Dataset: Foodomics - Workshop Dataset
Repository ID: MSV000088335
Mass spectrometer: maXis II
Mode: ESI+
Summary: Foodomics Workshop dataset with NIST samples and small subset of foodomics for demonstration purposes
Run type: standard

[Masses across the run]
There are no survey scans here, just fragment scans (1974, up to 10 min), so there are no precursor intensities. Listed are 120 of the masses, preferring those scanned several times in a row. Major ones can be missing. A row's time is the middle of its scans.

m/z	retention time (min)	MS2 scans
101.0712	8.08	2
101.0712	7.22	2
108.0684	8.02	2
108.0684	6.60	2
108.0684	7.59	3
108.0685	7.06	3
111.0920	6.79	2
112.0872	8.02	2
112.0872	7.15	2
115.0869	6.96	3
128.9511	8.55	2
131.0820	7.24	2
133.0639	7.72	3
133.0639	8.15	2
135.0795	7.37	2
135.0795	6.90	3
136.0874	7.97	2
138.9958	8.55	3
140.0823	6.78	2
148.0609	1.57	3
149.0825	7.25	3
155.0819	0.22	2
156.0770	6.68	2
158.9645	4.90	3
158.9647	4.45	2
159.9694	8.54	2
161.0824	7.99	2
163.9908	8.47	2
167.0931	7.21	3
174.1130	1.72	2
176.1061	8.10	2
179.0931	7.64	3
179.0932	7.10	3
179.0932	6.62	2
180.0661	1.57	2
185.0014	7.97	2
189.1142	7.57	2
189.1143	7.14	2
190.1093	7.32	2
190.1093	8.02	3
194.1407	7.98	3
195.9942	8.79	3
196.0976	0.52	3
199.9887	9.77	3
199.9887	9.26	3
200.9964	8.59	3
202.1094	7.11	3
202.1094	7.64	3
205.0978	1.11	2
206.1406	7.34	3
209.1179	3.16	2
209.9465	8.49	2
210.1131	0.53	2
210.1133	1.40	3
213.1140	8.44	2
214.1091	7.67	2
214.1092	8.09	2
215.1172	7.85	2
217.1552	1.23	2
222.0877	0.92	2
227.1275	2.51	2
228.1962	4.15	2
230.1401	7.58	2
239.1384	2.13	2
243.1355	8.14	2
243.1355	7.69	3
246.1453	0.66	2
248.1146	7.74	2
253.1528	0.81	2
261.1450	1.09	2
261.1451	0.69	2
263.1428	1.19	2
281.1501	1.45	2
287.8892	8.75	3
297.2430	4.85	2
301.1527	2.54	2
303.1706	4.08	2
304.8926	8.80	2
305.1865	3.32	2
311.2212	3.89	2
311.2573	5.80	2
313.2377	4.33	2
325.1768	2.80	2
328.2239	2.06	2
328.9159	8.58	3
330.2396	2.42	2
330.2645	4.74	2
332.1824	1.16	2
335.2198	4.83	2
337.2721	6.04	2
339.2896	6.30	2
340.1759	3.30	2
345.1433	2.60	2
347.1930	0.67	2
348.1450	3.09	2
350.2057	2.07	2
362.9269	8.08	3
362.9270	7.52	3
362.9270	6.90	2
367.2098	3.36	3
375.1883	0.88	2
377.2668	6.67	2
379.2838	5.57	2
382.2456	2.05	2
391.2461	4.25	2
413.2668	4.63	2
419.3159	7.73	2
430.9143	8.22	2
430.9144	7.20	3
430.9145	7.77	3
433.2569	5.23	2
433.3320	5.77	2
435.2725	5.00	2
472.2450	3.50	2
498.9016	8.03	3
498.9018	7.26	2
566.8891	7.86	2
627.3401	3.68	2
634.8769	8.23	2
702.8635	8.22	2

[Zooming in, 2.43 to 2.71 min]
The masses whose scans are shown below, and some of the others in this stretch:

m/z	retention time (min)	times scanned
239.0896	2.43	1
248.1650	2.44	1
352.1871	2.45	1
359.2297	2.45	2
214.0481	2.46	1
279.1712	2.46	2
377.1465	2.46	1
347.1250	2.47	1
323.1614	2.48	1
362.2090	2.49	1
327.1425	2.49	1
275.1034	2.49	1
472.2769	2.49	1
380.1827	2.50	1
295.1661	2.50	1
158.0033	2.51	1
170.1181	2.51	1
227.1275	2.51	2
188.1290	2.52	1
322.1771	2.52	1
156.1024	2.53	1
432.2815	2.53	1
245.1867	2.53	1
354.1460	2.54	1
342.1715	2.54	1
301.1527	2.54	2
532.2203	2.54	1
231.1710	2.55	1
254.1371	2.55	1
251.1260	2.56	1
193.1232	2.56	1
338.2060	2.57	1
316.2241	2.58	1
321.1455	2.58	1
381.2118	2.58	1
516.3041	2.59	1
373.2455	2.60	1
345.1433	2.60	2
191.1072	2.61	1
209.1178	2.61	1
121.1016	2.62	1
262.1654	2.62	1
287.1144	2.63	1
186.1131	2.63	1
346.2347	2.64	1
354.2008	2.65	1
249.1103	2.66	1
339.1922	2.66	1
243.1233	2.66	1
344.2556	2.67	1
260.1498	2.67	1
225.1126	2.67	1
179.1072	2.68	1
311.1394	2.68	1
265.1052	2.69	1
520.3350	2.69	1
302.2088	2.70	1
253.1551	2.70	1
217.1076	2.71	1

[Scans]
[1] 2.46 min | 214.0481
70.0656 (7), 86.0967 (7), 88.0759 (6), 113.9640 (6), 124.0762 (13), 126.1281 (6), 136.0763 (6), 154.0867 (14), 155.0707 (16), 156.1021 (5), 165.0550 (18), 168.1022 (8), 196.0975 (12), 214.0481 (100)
Best ion formula, uncertain: C10H9NNaO3+. Another ion of the same compound would help confirm this.

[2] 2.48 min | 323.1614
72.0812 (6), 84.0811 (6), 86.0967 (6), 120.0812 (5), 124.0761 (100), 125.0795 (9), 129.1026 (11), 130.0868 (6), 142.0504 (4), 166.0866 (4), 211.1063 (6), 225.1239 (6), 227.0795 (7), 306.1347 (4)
Ranked ion formulas (unconfirmed): C16H23N2O5+, score 0.72. If right, neutral C16H22N2O5, [M+H]+. Assuming C16H23N2O5+: peaks explained: 225.1239 C11H17N2O3+, 166.0866 C9H12NO2+, 130.0868 C6H12NO2+, 129.1026 C6H13N2O+, 124.0761 C7H10NO+, 120.0812 C8H10N+, 86.0967 C5H12N+, 84.0811 C5H10N+, 72.0812 C4H10N+.

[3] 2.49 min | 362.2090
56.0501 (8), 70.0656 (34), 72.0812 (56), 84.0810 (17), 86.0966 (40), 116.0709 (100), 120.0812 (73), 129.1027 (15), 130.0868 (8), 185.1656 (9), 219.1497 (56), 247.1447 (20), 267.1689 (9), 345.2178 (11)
[M+H]+ of C19H27N3O4; a weak lead is Val-Phe-Pro, CC(C)C(N)C(=O)NC(Cc1ccccc1)C(=O)N1CCCC1C(=O)O or something close to it. Class: Carboxylic acids and derivatives.
Annotated peaks:
56.0501 C3H6N+
70.0656 C4H8N+
72.0812 C4H10N+
84.0810 C5H10N+
86.0966 C5H12N+
116.0709 C5H10NO2+
120.0812 C8H10N+
129.1027 C6H13N2O+
130.0868 C6H12NO2+
185.1656 C10H21N2O+
219.1497 C13H19N2O+
247.1447 C14H19N2O2+
Ranked candidates for C19H27N3O4 [M+H]+:
Val-Phe-Pro, CC(C)C(N)C(=O)NC(Cc1ccccc1)C(=O)N1CCCC1C(=O)O 43%
not listed 57%

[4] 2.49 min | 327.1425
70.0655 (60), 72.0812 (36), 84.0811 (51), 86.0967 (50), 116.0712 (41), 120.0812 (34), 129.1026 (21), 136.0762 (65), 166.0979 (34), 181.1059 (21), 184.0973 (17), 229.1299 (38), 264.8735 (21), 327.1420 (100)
By mass alone: 166.0979 C8H12N3O+, 136.0762 C8H10NO+, 129.1026 C6H13N2O+, 120.0812 C8H10N+, 116.0712 C5H10NO2+, 86.0967 C5H12N+, 84.0811 C5H10N+, 72.0812 C4H10N+, 70.0655 C4H8N+.

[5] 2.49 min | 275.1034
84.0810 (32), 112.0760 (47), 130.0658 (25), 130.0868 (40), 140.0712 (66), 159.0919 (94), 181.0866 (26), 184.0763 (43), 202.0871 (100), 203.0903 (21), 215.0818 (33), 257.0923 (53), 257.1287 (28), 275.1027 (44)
Ion C14H15N2O4+; neutral C14H14N2O4, RDBE 9; structure open.
Annotated peaks:
84.0810 C5H10N+
112.0760 C6H10NO+
130.0658 C9H8N+
140.0712 C7H10NO2+
159.0919 C10H11N2+
181.0866 C10H13O3+
184.0763 C12H10NO+
202.0871 C12H12NO2+
215.0818 C12H11N2O2+
257.0923 C14H13N2O3+
275.1027 C14H15N2O4+ precursor

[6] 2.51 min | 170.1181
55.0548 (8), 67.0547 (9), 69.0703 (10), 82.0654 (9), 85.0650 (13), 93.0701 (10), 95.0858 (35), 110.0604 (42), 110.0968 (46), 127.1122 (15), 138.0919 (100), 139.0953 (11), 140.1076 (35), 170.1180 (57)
Ion formula C9H16NO2+; adduct and structure open.
Annotated peaks:
55.0548 C4H7+
67.0547 C5H7+
69.0703 C5H9+
82.0654 C5H8N+
85.0650 C5H9O+
93.0701 C7H9+
95.0858 C7H11+
110.0604 C6H8NO+
110.0968 C7H12N+
127.1122 C8H15O+
138.0919 C8H12NO+
140.1076 C8H14NO+
170.1180 C9H16NO2+ precursor

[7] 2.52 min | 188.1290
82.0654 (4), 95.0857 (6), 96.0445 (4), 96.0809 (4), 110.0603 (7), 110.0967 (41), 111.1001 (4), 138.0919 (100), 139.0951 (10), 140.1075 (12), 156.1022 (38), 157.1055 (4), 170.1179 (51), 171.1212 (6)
Likely formula C9H17NO3 ([M+H]+, ion C9H18NO3+).
Annotated peaks:
95.0857 C7H11+
96.0445 C5H6NO+
96.0809 C6H10N+
110.0603 C6H8NO+
110.0967 C7H12N+
138.0919 C8H12NO+
140.1075 C8H14NO+
156.1022 C8H14NO2+
170.1179 C9H16NO2+

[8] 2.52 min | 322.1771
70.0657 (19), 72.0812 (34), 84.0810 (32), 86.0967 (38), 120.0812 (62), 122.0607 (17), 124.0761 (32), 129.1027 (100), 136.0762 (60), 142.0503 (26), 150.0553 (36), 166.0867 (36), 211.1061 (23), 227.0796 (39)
Likely formula C16H23N3O4 ([M+H]+, ion C16H24N3O4+).
Annotated peaks:
70.0657 C4H8N+
72.0812 C4H10N+
84.0810 C5H10N+
86.0967 C5H12N+
120.0812 C8H10N+
122.0607 C7H8NO+
124.0761 C7H10NO+
129.1027 C6H13N2O+
136.0762 C8H10NO+
142.0503 C6H8NO3+
150.0553 C8H8NO2+
166.0867 C9H12NO2+

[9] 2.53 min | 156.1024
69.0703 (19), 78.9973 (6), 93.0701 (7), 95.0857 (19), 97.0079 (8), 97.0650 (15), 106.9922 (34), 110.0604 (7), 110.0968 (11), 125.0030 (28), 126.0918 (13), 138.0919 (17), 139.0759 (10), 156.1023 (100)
Likely formula C8H13NO2 ([M+H]+, ion C8H14NO2+).
Annotated peaks:
69.0703 C5H9+
93.0701 C7H9+
95.0857 C7H11+
97.0650 C6H9O+
110.0604 C6H8NO+
110.0968 C7H12N+
126.0918 C7H12NO+
138.0919 C8H12NO+
139.0759 C8H11O2+
156.1023 C8H14NO2+ precursor

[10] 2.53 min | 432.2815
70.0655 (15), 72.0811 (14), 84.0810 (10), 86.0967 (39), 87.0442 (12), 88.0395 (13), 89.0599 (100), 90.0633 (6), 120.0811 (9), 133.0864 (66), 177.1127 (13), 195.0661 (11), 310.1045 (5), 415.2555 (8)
Ion formula C18H42NO10+; adduct and structure open. Class: Organooxygen compounds.
Annotated peaks:
87.0442 C4H7O2+
89.0599 C4H9O2+
133.0864 C6H13O3+
177.1127 C8H17O4+
195.0661 C10H11O4+
415.2555 C18H39O10+

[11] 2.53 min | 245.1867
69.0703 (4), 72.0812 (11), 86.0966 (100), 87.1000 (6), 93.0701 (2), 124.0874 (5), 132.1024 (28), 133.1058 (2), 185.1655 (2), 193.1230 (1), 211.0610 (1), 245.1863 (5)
H-Leu-Ile-OH, C12H24N2O3, [M+H]+, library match (level 2). SMILES CCC(C)C(NC(=O)C(N)CC(C)C)C(=O)O Stereochemistry is not determined.
Annotated peaks:
69.0703 C5H9+
72.0812 C4H10N+
86.0966 C5H12N+
132.1024 C6H14NO2+
185.1655 C10H21N2O+
245.1863 C12H25N2O3+ precursor

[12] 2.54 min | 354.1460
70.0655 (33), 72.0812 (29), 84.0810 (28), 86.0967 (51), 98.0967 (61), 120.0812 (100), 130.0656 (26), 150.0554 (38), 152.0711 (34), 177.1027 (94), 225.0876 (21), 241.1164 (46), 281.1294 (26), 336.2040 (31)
Ranked ion formulas (unconfirmed): C19H20N3O4+, score 0.50. By mass alone: 152.0711 C8H10NO2+, 130.0656 C9H8N+, 120.0812 C8H10N+, 98.0967 C6H12N+, 86.0967 C5H12N+, 84.0810 C5H10N+, 72.0812 C4H10N+, 70.0655 C4H8N+.

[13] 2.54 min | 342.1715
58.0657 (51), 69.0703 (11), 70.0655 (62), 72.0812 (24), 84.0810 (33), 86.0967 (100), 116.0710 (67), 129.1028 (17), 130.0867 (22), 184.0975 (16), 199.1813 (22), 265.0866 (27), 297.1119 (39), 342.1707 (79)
Likely formula C20H24NO4 ([M]+, ion C20H24NO4+).
Annotated peaks:
58.0657 C3H8N+
69.0703 C5H9+
70.0655 C4H8N+
72.0812 C4H10N+
84.0810 C5H10N+
86.0967 C5H12N+
116.0710 C5H10NO2+
130.0867 C6H12NO2+
184.0975 C9H14NO3+
265.0866 C17H13O3+
297.1119 C18H17O4+
342.1707 C20H24NO4+ precursor
Ranked candidates:
Magnoflorine, COc1cc2c3c(c1[O-])-c1c(ccc(OC)c1O)CC3[N+](C)(C)CC2 as [M]+ 11%
COc1cc2c(cc1O)CC1c3c(cc(O)c(OC)c3-2)CC[N+]1(C)C as [M]+ 7%
CCN1CCc2cc(OC)c(O)c3c2C1Cc1cc(O)c(OC)cc1-3 as [M+H]+ 6%
COc1ccc2c(c1O)-c1c(OC)c(O)cc3c1C(C2)[N+](C)(C)CC3 as [M]+ 5%
COc1cc2c3c(c1O)-c1c(ccc(O)c1OC)CC3[N+](C)(C)CC2 as [M]+ 4%
not listed 67%

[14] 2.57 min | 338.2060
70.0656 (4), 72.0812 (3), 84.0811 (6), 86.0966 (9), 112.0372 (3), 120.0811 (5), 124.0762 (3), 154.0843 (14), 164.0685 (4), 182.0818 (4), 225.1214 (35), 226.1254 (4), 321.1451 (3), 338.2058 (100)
Likely formula C15H29N3O4 ([M+Na]+, ion C15H29N3NaO4+).
Annotated peaks:
70.0656 C4H8N+
72.0812 C4H10N+
84.0811 C5H10N+
86.0966 C5H12N+
112.0372 C3H7NNaO2+
120.0811 C8H10N+
124.0762 C7H10NO+
154.0843 C6H13NNaO2+
164.0685 C7H11NNaO2+
182.0818 C9H12NO3+
225.1214 C9H18N2NaO3+
338.2058 C15H29N3NaO4+ precursor

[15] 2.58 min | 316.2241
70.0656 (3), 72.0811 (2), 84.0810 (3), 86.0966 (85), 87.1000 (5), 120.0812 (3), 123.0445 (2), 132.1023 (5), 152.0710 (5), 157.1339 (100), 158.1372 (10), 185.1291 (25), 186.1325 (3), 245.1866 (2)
Elutes with scan 14, and the two masses fit one molecule, C15H29N3O4, as [M+Na]+ there and [M+H]+ here. So this ion is probably C15H30N3O4+.
Annotated peaks:
86.0966 C5H12N+
132.1023 C6H14NO2+
152.0710 C8H10NO2+
157.1339 C8H17N2O+
185.1291 C9H17N2O2+
Ranked candidates for C15H29N3O4 [M+H]+:
Ala-Ile-Ile, CCC(C)C(NC(=O)C(NC(=O)C(C)N)C(C)CC)C(=O)O 8%
Ala-Ile-Leu, CCC(C)C(NC(=O)C(C)N)C(=O)NC(CC(C)C)C(=O)O 6%
Ala-Leu-Ile, CCC(C)C(NC(=O)C(CC(C)C)NC(=O)C(C)N)C(=O)O 5%
Ala-Leu-Leu, CC(C)CC(NC(=O)C(CC(C)C)NC(=O)C(C)N)C(=O)O 3%
not listed 78%

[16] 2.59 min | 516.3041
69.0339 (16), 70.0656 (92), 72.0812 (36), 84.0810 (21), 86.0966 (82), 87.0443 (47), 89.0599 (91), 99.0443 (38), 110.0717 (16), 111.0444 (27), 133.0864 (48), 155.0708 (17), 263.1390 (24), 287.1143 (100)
Best ion formula, uncertain: C22H46NO12+.
Annotated peaks:
69.0339 C4H5O+
87.0443 C4H7O2+
89.0599 C4H9O2+
99.0443 C5H7O2+
111.0444 C6H7O2+
133.0864 C6H13O3+
155.0708 C8H11O3+

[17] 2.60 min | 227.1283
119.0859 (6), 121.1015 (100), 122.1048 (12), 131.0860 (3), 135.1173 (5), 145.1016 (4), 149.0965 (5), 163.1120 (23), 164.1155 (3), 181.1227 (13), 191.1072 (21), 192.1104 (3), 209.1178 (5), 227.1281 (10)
Ion formula C12H19O4+; adduct and structure open.
Annotated peaks:
119.0859 C9H11+
121.1015 C9H13+
135.1173 C10H15+
149.0965 C10H13O+
163.1120 C11H15O+
181.1227 C11H17O2+
191.1072 C12H15O2+
209.1178 C12H17O3+
227.1281 C12H19O4+ precursor

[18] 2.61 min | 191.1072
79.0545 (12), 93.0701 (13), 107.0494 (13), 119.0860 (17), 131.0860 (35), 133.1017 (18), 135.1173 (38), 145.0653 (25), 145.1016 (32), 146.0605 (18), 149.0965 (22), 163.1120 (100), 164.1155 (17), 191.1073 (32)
Ion formula C12H15O2+; adduct and structure open.
Annotated peaks:
79.0545 C6H7+
93.0701 C7H9+
107.0494 C7H7O+
119.0860 C9H11+
131.0860 C10H11+
133.1017 C10H13+
135.1173 C10H15+
145.0653 C10H9O+
145.1016 C11H13+
149.0965 C10H13O+
163.1120 C11H15O+
191.1073 C12H15O2+ precursor

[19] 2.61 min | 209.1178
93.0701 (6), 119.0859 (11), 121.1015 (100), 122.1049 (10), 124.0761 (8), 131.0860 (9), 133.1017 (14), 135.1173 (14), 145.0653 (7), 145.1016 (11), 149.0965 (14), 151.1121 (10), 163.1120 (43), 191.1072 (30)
Ion formula C12H17O3+; adduct and structure open.
Annotated peaks:
93.0701 C7H9+
119.0859 C9H11+
121.1015 C9H13+
131.0860 C10H11+
133.1017 C10H13+
135.1173 C10H15+
145.0653 C10H9O+
145.1016 C11H13+
149.0965 C10H13O+
151.1121 C10H15O+
163.1120 C11H15O+
191.1072 C12H15O2+

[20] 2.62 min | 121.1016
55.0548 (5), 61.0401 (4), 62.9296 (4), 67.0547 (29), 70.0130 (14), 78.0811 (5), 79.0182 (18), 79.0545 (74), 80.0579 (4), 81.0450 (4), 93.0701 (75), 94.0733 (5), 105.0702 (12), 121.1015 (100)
Ion formula C9H13+; adduct and structure open.
Annotated peaks:
55.0548 C4H7+
67.0547 C5H7+
79.0545 C6H7+
93.0701 C7H9+
105.0702 C8H9+
121.1015 C9H13+ precursor

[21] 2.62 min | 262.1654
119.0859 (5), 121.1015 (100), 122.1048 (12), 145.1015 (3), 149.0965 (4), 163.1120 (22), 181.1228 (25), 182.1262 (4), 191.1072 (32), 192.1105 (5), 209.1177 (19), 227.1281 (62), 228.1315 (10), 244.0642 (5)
Likely formula C12H20O5 ([M+NH4]+, ion C12H24NO5+).
Annotated peaks:
119.0859 C9H11+
121.1015 C9H13+
163.1120 C11H15O+
181.1228 C11H17O2+
191.1072 C12H15O2+
209.1177 C12H17O3+
227.1281 C12H19O4+

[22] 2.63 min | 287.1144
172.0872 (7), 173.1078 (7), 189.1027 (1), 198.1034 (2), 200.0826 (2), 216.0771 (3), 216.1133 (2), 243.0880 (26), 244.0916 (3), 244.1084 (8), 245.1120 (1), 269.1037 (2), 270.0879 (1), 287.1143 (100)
Ion formula C14H15N4O3+; adduct and structure open.
Annotated peaks:
172.0872 C10H10N3+
173.1078 C11H13N2+
198.1034 C12H12N3+
200.0826 C11H10N3O+
216.0771 C11H10N3O2+
216.1133 C12H14N3O+
243.0880 C12H11N4O2+
244.1084 C13H14N3O2+
269.1037 C14H13N4O2+
270.0879 C14H12N3O3+
287.1143 C14H15N4O3+ precursor

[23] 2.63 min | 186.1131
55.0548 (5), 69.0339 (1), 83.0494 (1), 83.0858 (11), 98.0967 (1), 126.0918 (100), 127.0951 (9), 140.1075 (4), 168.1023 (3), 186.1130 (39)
Ion formula C9H16NO3+; adduct and structure open.
Annotated peaks:
55.0548 C4H7+
83.0858 C6H11+
126.0918 C7H12NO+
186.1130 C9H16NO3+ precursor

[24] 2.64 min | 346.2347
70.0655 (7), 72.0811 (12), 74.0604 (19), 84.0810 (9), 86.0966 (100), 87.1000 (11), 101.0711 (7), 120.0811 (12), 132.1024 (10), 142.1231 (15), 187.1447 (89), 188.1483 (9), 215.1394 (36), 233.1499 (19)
Likely formula C16H31N3O5 ([M+H]+, ion C16H32N3O5+).
Annotated peaks:
70.0655 C4H8N+
72.0811 C4H10N+
74.0604 C3H8NO+
84.0810 C5H10N+
86.0966 C5H12N+
101.0711 C4H9N2O+
120.0811 C8H10N+
132.1024 C6H14NO2+
142.1231 C8H16NO+
187.1447 C9H19N2O2+
215.1394 C10H19N2O3+
233.1499 C10H21N2O4+
Ranked candidates for C16H31N3O5 [M+H]+:
Thr-Ile-Ile, CCC(C)C(NC(=O)C(NC(=O)C(N)C(C)O)C(C)CC)C(=O)O 13%
Thr-Ile-Leu, CCC(C)C(NC(=O)C(N)C(C)O)C(=O)NC(CC(C)C)C(=O)O 7%
Thr-Leu-Ile, CCC(C)C(NC(=O)C(CC(C)C)NC(=O)C(N)C(C)O)C(=O)O 5%
not listed 75%

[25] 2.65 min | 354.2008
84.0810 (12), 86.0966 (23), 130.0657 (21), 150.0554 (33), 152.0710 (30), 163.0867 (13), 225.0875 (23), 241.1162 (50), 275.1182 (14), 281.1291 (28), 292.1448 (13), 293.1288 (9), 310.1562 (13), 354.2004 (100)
By mass alone: 152.0710 C8H10NO2+, 130.0657 C9H8N+, 86.0966 C5H12N+, 84.0810 C5H10N+.

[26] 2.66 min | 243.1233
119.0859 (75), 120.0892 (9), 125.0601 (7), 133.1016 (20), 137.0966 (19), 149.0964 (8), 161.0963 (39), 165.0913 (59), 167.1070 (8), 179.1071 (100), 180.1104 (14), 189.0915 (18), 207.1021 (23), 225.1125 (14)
Likely formula C12H18O5 ([M+H]+, ion C12H19O5+).
Annotated peaks:
119.0859 C9H11+
125.0601 C7H9O2+
133.1016 C10H13+
137.0966 C9H13O+
149.0964 C10H13O+
161.0963 C11H13O+
165.0913 C10H13O2+
167.1070 C10H15O2+
179.1071 C11H15O2+
189.0915 C12H13O2+
207.1021 C12H15O3+
225.1125 C12H17O4+

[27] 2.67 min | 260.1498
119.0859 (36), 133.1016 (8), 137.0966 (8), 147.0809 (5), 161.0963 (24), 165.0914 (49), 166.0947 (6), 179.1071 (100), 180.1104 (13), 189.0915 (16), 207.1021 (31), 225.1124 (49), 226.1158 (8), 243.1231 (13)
Elutes with scan 26, and together they fit one molecule, C12H18O5, as [M+H]+ there and [M+NH4]+ here. So this ion is probably C12H22NO5+.
Annotated peaks:
119.0859 C9H11+
133.1016 C10H13+
137.0966 C9H13O+
147.0809 C10H11O+
161.0963 C11H13O+
165.0914 C10H13O2+
179.1071 C11H15O2+
189.0915 C12H13O2+
207.1021 C12H15O3+
225.1124 C12H17O4+
243.1231 C12H19O5+

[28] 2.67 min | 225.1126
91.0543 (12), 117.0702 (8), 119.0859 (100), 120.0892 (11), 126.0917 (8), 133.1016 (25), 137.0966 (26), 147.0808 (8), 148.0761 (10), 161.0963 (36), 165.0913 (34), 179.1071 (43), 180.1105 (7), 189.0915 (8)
Comes out with scan 26, and together they fit one molecule, C12H18O5, as [M+H]+ there and [M+H-H2O]+ here. That would make the ion C12H17O4+.
Annotated peaks:
91.0543 C7H7+
117.0702 C9H9+
119.0859 C9H11+
133.1016 C10H13+
137.0966 C9H13O+
147.0808 C10H11O+
161.0963 C11H13O+
165.0913 C10H13O2+
179.1071 C11H15O2+
189.0915 C12H13O2+

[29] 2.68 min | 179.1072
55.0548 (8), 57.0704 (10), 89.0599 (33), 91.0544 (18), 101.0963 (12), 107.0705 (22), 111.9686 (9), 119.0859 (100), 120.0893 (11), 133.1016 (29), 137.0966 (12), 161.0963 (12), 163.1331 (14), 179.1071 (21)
Likely formula C11H14O2 ([M+H]+, ion C11H15O2+).
Annotated peaks:
55.0548 C4H7+
57.0704 C4H9+
91.0544 C7H7+
119.0859 C9H11+
133.1016 C10H13+
137.0966 C9H13O+
161.0963 C11H13O+
179.1071 C11H15O2+ precursor

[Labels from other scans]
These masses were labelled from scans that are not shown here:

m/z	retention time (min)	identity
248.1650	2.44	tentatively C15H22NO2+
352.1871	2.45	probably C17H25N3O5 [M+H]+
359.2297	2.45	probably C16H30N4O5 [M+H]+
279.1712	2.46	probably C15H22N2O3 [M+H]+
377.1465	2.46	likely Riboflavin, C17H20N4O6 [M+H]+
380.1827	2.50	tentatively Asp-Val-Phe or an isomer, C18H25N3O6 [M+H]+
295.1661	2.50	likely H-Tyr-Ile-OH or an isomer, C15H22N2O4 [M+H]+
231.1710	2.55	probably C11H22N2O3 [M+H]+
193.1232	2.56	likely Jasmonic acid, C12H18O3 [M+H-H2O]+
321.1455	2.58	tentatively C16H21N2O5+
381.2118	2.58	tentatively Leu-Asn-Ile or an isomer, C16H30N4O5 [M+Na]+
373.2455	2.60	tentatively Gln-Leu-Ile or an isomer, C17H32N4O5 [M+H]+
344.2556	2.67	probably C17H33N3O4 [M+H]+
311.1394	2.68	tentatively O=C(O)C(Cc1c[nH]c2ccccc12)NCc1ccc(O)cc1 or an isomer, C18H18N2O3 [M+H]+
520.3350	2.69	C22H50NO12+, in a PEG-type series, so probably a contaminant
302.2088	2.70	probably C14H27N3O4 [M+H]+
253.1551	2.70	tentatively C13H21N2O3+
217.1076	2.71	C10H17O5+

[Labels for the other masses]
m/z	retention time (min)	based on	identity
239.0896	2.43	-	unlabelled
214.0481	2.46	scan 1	tentatively C10H9NNaO3+
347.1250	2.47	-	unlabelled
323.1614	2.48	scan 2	unlabelled
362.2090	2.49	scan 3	tentatively Val-Phe-Pro or an isomer, C19H27N3O4 [M+H]+
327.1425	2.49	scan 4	unlabelled
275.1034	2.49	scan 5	C14H15N2O4+
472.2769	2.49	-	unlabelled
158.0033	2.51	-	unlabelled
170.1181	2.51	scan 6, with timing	probably [M+H-H2O]+ of the molecule that gives 188.1290 (C9H17NO3)
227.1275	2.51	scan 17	C12H19O4+
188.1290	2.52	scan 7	probably C9H17NO3 [M+H]+
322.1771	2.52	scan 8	probably C16H23N3O4 [M+H]+
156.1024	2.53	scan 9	probably C8H13NO2 [M+H]+
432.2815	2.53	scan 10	C18H42NO10+
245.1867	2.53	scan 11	putatively H-Leu-Ile-OH or an isomer, C12H24N2O3 [M+H]+
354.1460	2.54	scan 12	unlabelled
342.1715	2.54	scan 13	probably C20H24NO4 [M]+
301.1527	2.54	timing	probably [M+Na]+ of the molecule that gives 279.1712 (C15H22N2O3)
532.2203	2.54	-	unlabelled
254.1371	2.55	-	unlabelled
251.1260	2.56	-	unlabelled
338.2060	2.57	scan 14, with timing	probably [M+Na]+ of the molecule that gives 316.2241 (C15H29N3O4)
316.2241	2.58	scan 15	probably C15H29N3O4 [M+H]+
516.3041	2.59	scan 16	tentatively C22H46NO12+
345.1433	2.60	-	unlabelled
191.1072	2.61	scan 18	C12H15O2+
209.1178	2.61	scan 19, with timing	probably [M+H-2H2O]+ of the molecule that gives 262.1654 (C12H20O5)
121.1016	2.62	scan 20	C9H13+
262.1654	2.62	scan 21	probably C12H20O5 [M+NH4]+
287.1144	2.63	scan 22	C14H15N4O3+
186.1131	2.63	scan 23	C9H16NO3+
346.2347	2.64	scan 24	probably C16H31N3O5 [M+H]+
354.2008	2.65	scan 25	unlabelled
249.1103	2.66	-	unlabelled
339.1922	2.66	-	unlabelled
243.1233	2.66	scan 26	probably C12H18O5 [M+H]+
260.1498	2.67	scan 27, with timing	probably [M+NH4]+ of the molecule that gives 243.1233 (C12H18O5)
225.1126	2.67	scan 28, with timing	probably [M+H-H2O]+ of the molecule that gives 243.1233 (C12H18O5)
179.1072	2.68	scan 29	probably C11H14O2 [M+H]+
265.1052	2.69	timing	probably [M+Na]+ of the molecule that gives 243.1233 (C12H18O5)

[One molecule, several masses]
- At 2.46 min, 2 masses probably come from one molecule, C15H22N2O3: 279.1712 [M+H]+ and 301.1527 [M+Na]+.
- At 2.52 min, 2 masses probably come from one molecule, C9H17NO3: 188.1290 [M+H]+ and 170.1181 [M+H-H2O]+.
- At 2.58 min, 2 masses probably come from one molecule, C15H29N3O4: 316.2241 [M+H]+ and 338.2060 [M+Na]+.
- At 2.62 min, 2 masses probably come from one molecule, C12H20O5: 262.1654 [M+NH4]+ and 209.1178 [M+H-2H2O]+.
- At 2.66 min, 4 masses probably come from one molecule, C12H18O5: 243.1233 [M+H]+, 265.1052 [M+Na]+, 260.1498 [M+NH4]+ and 225.1126 [M+H-H2O]+.